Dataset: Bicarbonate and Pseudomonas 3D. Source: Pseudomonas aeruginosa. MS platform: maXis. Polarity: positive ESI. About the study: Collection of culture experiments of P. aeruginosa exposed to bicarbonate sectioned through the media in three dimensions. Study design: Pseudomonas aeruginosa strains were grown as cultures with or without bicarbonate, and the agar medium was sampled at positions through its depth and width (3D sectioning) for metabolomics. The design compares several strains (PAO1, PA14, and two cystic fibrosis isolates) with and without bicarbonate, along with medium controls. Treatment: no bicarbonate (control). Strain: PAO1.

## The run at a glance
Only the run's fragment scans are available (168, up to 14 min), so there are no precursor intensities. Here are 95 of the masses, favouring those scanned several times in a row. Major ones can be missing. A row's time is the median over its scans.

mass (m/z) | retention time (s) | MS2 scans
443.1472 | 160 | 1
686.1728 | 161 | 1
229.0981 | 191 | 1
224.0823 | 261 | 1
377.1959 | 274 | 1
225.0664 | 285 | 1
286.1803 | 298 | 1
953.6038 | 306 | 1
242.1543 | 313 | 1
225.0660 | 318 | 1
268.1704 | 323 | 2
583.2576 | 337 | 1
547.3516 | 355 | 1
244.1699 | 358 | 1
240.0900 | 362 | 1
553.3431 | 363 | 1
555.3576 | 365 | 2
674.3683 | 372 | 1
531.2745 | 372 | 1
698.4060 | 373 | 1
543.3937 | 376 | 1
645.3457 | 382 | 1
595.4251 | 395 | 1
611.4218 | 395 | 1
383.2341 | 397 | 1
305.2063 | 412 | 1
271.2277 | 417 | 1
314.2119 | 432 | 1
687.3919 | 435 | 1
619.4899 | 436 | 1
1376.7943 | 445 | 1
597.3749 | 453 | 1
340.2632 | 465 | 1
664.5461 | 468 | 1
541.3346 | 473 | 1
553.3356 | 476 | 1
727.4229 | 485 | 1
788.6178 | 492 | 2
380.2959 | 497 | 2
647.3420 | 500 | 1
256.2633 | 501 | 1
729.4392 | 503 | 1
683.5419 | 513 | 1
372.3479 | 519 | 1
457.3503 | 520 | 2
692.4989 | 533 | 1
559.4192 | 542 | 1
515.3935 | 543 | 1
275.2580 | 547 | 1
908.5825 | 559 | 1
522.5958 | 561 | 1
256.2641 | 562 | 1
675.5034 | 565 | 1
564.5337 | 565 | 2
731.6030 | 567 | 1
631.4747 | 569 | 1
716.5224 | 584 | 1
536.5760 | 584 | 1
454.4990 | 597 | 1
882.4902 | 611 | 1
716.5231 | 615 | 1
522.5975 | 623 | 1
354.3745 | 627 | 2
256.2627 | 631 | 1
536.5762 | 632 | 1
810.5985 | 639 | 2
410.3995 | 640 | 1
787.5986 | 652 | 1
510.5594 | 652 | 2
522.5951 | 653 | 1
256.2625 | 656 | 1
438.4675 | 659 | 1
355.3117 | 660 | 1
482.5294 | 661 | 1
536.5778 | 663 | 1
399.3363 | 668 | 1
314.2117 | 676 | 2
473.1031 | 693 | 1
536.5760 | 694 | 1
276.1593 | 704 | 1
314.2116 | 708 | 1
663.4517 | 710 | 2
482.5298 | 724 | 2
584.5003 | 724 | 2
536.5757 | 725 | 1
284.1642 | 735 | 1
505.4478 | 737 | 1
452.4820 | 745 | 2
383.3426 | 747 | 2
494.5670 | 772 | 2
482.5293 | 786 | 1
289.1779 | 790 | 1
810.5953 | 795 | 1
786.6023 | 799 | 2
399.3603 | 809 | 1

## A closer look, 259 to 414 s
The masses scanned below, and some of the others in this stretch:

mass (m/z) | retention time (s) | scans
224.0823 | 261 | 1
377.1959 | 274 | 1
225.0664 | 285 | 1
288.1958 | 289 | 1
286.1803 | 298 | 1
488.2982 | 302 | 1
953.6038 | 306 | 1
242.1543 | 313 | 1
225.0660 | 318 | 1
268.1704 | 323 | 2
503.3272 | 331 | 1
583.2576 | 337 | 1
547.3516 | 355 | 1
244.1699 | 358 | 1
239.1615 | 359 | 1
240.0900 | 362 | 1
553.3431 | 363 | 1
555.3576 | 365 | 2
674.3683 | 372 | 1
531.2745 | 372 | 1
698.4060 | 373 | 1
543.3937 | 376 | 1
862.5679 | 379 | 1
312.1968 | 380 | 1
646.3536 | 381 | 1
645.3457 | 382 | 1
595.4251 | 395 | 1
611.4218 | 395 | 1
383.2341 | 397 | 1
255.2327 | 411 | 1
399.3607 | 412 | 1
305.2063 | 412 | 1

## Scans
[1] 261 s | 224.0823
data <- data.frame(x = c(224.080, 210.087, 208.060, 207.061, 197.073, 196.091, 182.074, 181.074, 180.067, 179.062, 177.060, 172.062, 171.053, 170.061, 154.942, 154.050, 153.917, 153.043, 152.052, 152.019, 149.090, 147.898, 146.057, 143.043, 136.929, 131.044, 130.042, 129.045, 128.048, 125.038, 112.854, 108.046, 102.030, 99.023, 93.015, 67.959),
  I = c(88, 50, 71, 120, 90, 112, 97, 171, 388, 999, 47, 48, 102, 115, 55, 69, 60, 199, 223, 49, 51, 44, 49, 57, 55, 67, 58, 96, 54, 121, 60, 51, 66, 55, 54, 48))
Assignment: The ion is C13H10N3O+. This scan alone may not settle the call.

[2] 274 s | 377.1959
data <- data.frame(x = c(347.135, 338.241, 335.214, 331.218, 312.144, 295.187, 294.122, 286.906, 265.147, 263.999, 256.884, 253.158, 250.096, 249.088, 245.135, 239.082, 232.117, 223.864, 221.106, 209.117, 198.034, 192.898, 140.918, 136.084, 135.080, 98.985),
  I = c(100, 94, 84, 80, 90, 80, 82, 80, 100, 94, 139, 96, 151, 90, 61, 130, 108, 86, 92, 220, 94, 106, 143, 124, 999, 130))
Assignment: Likely Bisphenol A bis(2,3-dihydroxypropyl) ether, CC(C)(c1ccc(OCC(O)CO)cc1)c1ccc(OCC(O)CO)cc1 (C21H28O6, [M+H]+). Confidence 0.83.
Chance of each structure for C21H28O6 [M+H]+:
  Bisphenol A bis(2,3-dihydroxypropyl) ether, CC(C)(c1ccc(OCC(O)CO)cc1)c1ccc(OCC(O)CO)cc1: 0.83
  none of these: 0.17
Peak formulas, by exact mass:
  135.080: C9H11O+
  209.117: C12H17O3+ loss of C9H12O3
  253.158: C18H21O+ loss of C3H8O5

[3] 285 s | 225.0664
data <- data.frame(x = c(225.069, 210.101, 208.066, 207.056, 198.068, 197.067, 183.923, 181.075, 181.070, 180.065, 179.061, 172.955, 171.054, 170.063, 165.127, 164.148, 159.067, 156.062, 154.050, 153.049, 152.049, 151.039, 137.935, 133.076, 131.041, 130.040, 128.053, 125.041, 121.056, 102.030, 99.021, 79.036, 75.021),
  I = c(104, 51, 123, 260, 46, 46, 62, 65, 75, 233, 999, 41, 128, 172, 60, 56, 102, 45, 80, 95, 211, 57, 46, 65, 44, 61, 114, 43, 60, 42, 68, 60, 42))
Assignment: [M+H]+ of C13H8N2O2; best candidate, uncertain: phenazine-1-carboxylic acid, O=C(O)c1cccc2nc3ccccc3nc12. Confidence 0.62. Class: Diazanaphthalenes.
Chance of each structure for C13H8N2O2 [M+H]+:
  phenazine-1-carboxylic acid, O=C(O)c1cccc2nc3ccccc3nc12: 0.62
  none of these: 0.38
Peak formulas, by exact mass:
  152.049: C11H6N+ loss of C2H3NO2
  171.054: C10H7N2O+ loss of C3H2O
  179.061: C12H7N2+ loss of CH2O2
  181.075: C12H9N2+ loss of CO2
  207.056: C13H7N2O+ loss of H2O

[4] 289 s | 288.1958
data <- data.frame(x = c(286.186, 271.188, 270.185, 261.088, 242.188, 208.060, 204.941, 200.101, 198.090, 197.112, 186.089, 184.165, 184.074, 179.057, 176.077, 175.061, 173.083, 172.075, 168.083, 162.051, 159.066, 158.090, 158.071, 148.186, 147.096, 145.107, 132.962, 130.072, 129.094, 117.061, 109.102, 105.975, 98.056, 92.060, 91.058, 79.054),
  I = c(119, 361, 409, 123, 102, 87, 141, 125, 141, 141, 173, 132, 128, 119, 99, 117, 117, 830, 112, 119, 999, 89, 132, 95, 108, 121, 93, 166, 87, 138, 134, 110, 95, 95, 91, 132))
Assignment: The ion is C18H26NO2+. Much of the strong signal is not assigned to this ion.

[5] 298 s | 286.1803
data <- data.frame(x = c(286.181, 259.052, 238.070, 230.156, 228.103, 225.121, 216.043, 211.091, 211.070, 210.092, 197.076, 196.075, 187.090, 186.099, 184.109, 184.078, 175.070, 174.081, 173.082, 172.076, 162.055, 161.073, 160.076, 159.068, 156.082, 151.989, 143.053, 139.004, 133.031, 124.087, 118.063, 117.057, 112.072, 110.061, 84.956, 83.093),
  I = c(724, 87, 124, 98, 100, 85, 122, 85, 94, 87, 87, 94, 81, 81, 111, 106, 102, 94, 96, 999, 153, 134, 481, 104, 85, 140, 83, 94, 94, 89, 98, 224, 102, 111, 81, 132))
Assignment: Likely formula C18H23NO2 ([M+H]+, ion C18H24NO2+). Confidence 0.81.
Peak formulas, by exact mass:
  117.057: C8H7N+•
  159.068: C10H9NO+•
  160.076: C10H10NO+ loss of C8H14O
  162.055: C9H8NO2+ loss of C9H16
  172.076: C11H10NO+ loss of C7H14O
  228.103: C14H14NO2+ loss of C4H10
  286.181: C18H24NO2+ (precursor)

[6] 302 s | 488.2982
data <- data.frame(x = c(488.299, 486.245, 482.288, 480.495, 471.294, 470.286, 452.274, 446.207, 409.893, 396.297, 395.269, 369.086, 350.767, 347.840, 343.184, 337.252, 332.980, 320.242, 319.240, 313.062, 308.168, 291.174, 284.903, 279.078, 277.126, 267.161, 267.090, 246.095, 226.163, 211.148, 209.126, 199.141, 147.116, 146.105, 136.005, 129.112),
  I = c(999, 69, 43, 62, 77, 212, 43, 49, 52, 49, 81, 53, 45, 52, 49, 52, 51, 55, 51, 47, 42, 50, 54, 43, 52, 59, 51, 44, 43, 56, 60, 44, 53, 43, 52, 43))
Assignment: Best ion formula, uncertain: C26H43NNaO6+.

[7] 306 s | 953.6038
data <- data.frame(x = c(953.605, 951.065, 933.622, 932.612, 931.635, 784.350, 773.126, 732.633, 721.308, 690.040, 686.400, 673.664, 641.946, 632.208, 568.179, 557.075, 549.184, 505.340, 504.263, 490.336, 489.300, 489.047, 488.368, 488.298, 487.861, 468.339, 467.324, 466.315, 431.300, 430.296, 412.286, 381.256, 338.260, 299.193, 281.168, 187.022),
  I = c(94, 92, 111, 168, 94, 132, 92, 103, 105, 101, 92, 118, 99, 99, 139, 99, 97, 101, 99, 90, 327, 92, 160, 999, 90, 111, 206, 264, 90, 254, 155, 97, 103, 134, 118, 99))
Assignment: The ion is C52H86N2NaO12+. This scan alone may not settle the call. Confidence 0.97.
Peak formulas, by exact mass:
  299.193: C13H28N2NaO4+
  338.260: C24H34O+•
  488.368: C28H51NNaO4+
  732.633: C49H82NO3+
  953.605: C52H86N2NaO12+ (precursor)

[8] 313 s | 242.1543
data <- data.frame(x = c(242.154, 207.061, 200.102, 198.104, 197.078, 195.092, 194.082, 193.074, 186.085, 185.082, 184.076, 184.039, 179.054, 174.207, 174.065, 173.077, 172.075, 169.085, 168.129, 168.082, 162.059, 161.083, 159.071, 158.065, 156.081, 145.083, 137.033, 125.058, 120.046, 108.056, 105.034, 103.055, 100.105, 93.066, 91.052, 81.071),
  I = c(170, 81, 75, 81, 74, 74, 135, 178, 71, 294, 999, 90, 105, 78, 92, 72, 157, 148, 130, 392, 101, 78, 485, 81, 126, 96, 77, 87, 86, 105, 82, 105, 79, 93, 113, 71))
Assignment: By mass alone: 156.081 C11H10N+, 103.055 C8H7+, 81.071 C6H9+. No formula scored well. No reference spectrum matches.

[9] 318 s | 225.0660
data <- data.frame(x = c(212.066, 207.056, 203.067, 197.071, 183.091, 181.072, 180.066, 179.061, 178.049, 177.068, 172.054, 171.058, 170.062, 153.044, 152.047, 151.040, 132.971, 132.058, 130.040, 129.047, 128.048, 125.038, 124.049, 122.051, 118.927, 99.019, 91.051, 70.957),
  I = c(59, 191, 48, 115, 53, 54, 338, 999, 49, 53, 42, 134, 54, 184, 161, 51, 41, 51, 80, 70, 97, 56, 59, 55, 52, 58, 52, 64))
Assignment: [M+H]+ of C13H8N2O2; best candidate, uncertain: phenazine-1-carboxylic acid, O=C(O)c1cccc2nc3ccccc3nc12. Confidence 0.62. Class: Diazanaphthalenes.
Chance of each structure for C13H8N2O2 [M+H]+:
  phenazine-1-carboxylic acid, O=C(O)c1cccc2nc3ccccc3nc12: 0.62
  phenazine-2-carboxylic acid, O=C(O)c1ccc2nc3ccccc3nc2c1: 0.04
  none of these: 0.34
Peak formulas, by exact mass:
  99.019: C3H3N2O2+ loss of C10H6
  128.048: C9H6N+ loss of C4H3NO2
  179.061: C12H7N2+ loss of CH2O2
  197.071: C12H9N2O+ loss of CO
  207.056: C13H7N2O+ loss of H2O

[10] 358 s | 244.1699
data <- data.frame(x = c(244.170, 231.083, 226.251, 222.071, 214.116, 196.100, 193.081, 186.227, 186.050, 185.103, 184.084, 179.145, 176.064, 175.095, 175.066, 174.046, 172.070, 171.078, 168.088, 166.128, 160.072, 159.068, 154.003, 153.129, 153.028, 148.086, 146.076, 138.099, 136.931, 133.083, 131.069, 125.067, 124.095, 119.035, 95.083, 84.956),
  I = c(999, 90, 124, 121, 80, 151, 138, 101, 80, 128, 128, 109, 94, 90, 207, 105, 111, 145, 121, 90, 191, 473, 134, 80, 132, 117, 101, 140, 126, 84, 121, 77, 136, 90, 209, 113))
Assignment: Best ion formula, uncertain: C16H22NO+. Much of the strong signal is not assigned to this ion.

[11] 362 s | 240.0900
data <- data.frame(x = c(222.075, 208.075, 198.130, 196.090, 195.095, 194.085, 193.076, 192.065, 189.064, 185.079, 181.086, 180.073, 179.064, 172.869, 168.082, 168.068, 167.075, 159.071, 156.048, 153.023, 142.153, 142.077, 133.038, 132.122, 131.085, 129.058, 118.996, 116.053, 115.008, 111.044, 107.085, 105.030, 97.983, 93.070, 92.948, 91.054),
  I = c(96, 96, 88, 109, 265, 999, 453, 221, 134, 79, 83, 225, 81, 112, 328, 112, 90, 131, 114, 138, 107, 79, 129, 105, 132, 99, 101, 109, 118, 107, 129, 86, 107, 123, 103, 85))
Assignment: Best ion formula, uncertain: C8H18NO5S+. Confidence 0.57.
Peak formulas, by exact mass:
  91.054: C7H7+
  93.070: C7H9+
  107.085: C8H11+
  111.044: C6H7O2+
  116.053: C5H10NS+ loss of C3H8O5
  118.996: C3H3O5+
  153.023: C7H7NOS+•
  156.048: C7H10NOS+
  168.068: C5H14NO3S+ loss of C3H4O2
  194.085: C7H16NO3S+ loss of CH2O2

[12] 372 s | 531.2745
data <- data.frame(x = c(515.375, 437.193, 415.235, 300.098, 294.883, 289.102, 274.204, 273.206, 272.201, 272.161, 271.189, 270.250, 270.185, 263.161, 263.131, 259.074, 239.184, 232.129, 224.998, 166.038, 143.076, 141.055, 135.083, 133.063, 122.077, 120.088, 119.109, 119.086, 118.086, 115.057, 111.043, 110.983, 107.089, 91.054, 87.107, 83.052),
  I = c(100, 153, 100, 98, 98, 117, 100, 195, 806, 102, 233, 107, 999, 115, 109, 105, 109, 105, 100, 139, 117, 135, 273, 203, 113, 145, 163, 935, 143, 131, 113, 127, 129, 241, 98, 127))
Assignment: By mass alone: 119.086 C9H11+, 118.086 C5H12NO2+. No formula scored well. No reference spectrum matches.

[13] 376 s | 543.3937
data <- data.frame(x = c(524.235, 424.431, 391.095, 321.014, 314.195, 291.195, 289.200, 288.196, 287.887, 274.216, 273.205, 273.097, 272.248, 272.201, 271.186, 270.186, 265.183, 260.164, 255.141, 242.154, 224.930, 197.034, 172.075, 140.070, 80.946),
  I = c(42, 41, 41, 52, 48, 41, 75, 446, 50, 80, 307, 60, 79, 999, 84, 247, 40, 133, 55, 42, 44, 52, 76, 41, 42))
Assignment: Best ion formula, uncertain: C36H51N2O2+. This scan alone may not settle the call. Confidence 0.76.
Peak formulas, by exact mass:
  140.070: C7H10NO2+
  172.075: C11H10NO+
  242.154: C16H20NO+
  260.164: C16H22NO2+
  270.186: C18H24NO+
  272.201: C18H26NO+
  274.216: C18H28NO+
  288.196: C18H26NO2+

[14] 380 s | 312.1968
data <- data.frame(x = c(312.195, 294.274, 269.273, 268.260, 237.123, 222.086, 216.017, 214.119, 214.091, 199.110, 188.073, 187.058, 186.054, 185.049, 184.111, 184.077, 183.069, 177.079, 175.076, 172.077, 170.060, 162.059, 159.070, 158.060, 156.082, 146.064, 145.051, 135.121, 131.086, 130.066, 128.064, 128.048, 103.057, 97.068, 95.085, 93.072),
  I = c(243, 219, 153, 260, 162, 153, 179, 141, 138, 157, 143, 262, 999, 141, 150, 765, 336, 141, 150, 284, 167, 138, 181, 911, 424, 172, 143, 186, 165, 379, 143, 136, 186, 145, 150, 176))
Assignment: By mass alone: 131.086 C10H11+, 130.066 C9H8N+. Commonly read as 130.066 (indole methylene), though other structures fit. No formula scored well. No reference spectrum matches.

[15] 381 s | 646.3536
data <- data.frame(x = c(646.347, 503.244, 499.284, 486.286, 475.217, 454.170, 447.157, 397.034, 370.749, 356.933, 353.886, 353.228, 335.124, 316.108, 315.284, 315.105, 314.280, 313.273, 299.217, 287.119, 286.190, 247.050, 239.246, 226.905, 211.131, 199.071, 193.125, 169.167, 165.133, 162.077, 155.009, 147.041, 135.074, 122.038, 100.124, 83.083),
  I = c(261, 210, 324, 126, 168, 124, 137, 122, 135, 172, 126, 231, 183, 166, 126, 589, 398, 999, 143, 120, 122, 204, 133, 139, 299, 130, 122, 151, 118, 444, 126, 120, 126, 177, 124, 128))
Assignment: Best ion formula, uncertain: C30H54NaO13+. The selected precursor is its M+1 isotope peak. Confidence 0.56.

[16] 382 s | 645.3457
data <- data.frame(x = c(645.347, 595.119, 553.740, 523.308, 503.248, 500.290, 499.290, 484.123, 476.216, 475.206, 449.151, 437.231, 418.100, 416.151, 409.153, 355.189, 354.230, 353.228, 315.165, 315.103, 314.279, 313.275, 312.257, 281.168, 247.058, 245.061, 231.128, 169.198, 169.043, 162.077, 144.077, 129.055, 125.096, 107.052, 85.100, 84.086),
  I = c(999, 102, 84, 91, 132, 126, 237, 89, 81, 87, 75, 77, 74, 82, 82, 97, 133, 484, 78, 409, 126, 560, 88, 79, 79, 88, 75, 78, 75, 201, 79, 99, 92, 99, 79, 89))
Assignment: Best ion formula, uncertain: C30H54NaO13+. Confidence 0.72.
Peak formulas, by exact mass:
  85.100: C6H13+
  125.096: C8H13O+
  129.055: C6H9O3+
  313.275: C19H37O3+
  315.165: C12H27O9+
  645.347: C30H54NaO13+ (precursor)

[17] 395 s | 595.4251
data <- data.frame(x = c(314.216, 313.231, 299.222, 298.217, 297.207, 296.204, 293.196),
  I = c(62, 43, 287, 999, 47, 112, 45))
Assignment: Best ion formula, uncertain: C40H55N2O2+. This scan alone may not settle the call. Confidence 0.79.
Peak formulas, by exact mass:
  298.217: C20H28NO+

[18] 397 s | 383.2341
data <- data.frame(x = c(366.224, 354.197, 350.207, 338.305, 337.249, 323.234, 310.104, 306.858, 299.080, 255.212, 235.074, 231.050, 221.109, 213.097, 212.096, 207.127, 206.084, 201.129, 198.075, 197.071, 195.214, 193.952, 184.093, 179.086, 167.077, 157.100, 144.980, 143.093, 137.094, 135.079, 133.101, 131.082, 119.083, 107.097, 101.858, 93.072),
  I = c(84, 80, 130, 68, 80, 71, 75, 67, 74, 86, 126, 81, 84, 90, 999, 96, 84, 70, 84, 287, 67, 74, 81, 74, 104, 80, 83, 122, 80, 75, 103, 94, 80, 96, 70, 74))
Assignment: By mass alone: 133.101 C10H13+. No formula scored well. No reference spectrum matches.

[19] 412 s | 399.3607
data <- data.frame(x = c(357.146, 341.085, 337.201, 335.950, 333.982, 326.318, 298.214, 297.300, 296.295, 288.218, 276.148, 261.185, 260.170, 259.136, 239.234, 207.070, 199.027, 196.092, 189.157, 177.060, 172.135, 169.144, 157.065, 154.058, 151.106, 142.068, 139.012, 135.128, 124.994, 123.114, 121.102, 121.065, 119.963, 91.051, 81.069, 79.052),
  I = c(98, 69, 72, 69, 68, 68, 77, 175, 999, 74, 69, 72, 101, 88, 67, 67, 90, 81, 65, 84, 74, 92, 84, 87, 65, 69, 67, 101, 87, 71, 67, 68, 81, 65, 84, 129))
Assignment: Likely formula C23H46N2O3 ([M+H]+, ion C23H47N2O3+). This scan alone may not settle the call. Confidence 0.83.
Chance of each structure for C23H46N2O3 [M+H]+:
  pendecamaine, CCCCCCCCCCCCCCCC(=O)NCCC[N+](C)(C)CC(=O)[O-]: 0.40
  none of these: 0.60
Peak formulas, by exact mass:
  81.069: C6H9+
  91.051: C2H7N2O2+
  121.065: C8H9O+
  151.106: C5H15N2O3+
  296.295: C19H38NO+ loss of C4H9NO2

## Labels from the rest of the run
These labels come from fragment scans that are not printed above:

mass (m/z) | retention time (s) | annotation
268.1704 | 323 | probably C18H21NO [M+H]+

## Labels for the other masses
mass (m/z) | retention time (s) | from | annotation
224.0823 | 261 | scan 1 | probably C13H10N3O+
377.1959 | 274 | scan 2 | likely Bisphenol A bis(2,3-dihydroxypropyl) ether, C21H28O6 [M+H]+, usually a lab contaminant
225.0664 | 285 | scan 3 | tentatively phenazine-1-carboxylic acid, C13H8N2O2 [M+H]+
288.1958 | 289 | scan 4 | probably C18H26NO2+ (the spectrum may be mixed)
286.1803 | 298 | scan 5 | probably C18H23NO2 [M+H]+
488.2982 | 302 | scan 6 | tentatively C26H43NNaO6+
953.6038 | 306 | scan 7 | probably C52H86N2NaO12+
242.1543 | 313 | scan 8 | unknown
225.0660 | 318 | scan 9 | tentatively phenazine-1-carboxylic acid, C13H8N2O2 [M+H]+
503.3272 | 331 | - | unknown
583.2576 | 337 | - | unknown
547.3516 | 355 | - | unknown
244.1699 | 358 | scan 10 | tentatively C16H22NO+ (the spectrum may be mixed)
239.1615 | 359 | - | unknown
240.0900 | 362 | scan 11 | tentatively C8H18NO5S+
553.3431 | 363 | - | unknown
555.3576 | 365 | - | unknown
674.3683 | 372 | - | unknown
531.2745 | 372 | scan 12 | unknown
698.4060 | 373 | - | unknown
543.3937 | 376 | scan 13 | tentatively C36H51N2O2+
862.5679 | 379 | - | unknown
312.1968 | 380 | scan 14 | unknown
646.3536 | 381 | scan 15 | perhaps an isotope peak of C30H54NaO13+
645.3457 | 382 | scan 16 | tentatively C30H54NaO13+
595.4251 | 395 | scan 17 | tentatively C40H55N2O2+
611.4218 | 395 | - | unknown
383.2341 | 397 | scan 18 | unknown
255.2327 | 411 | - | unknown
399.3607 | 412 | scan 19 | probably C23H46N2O3 [M+H]+
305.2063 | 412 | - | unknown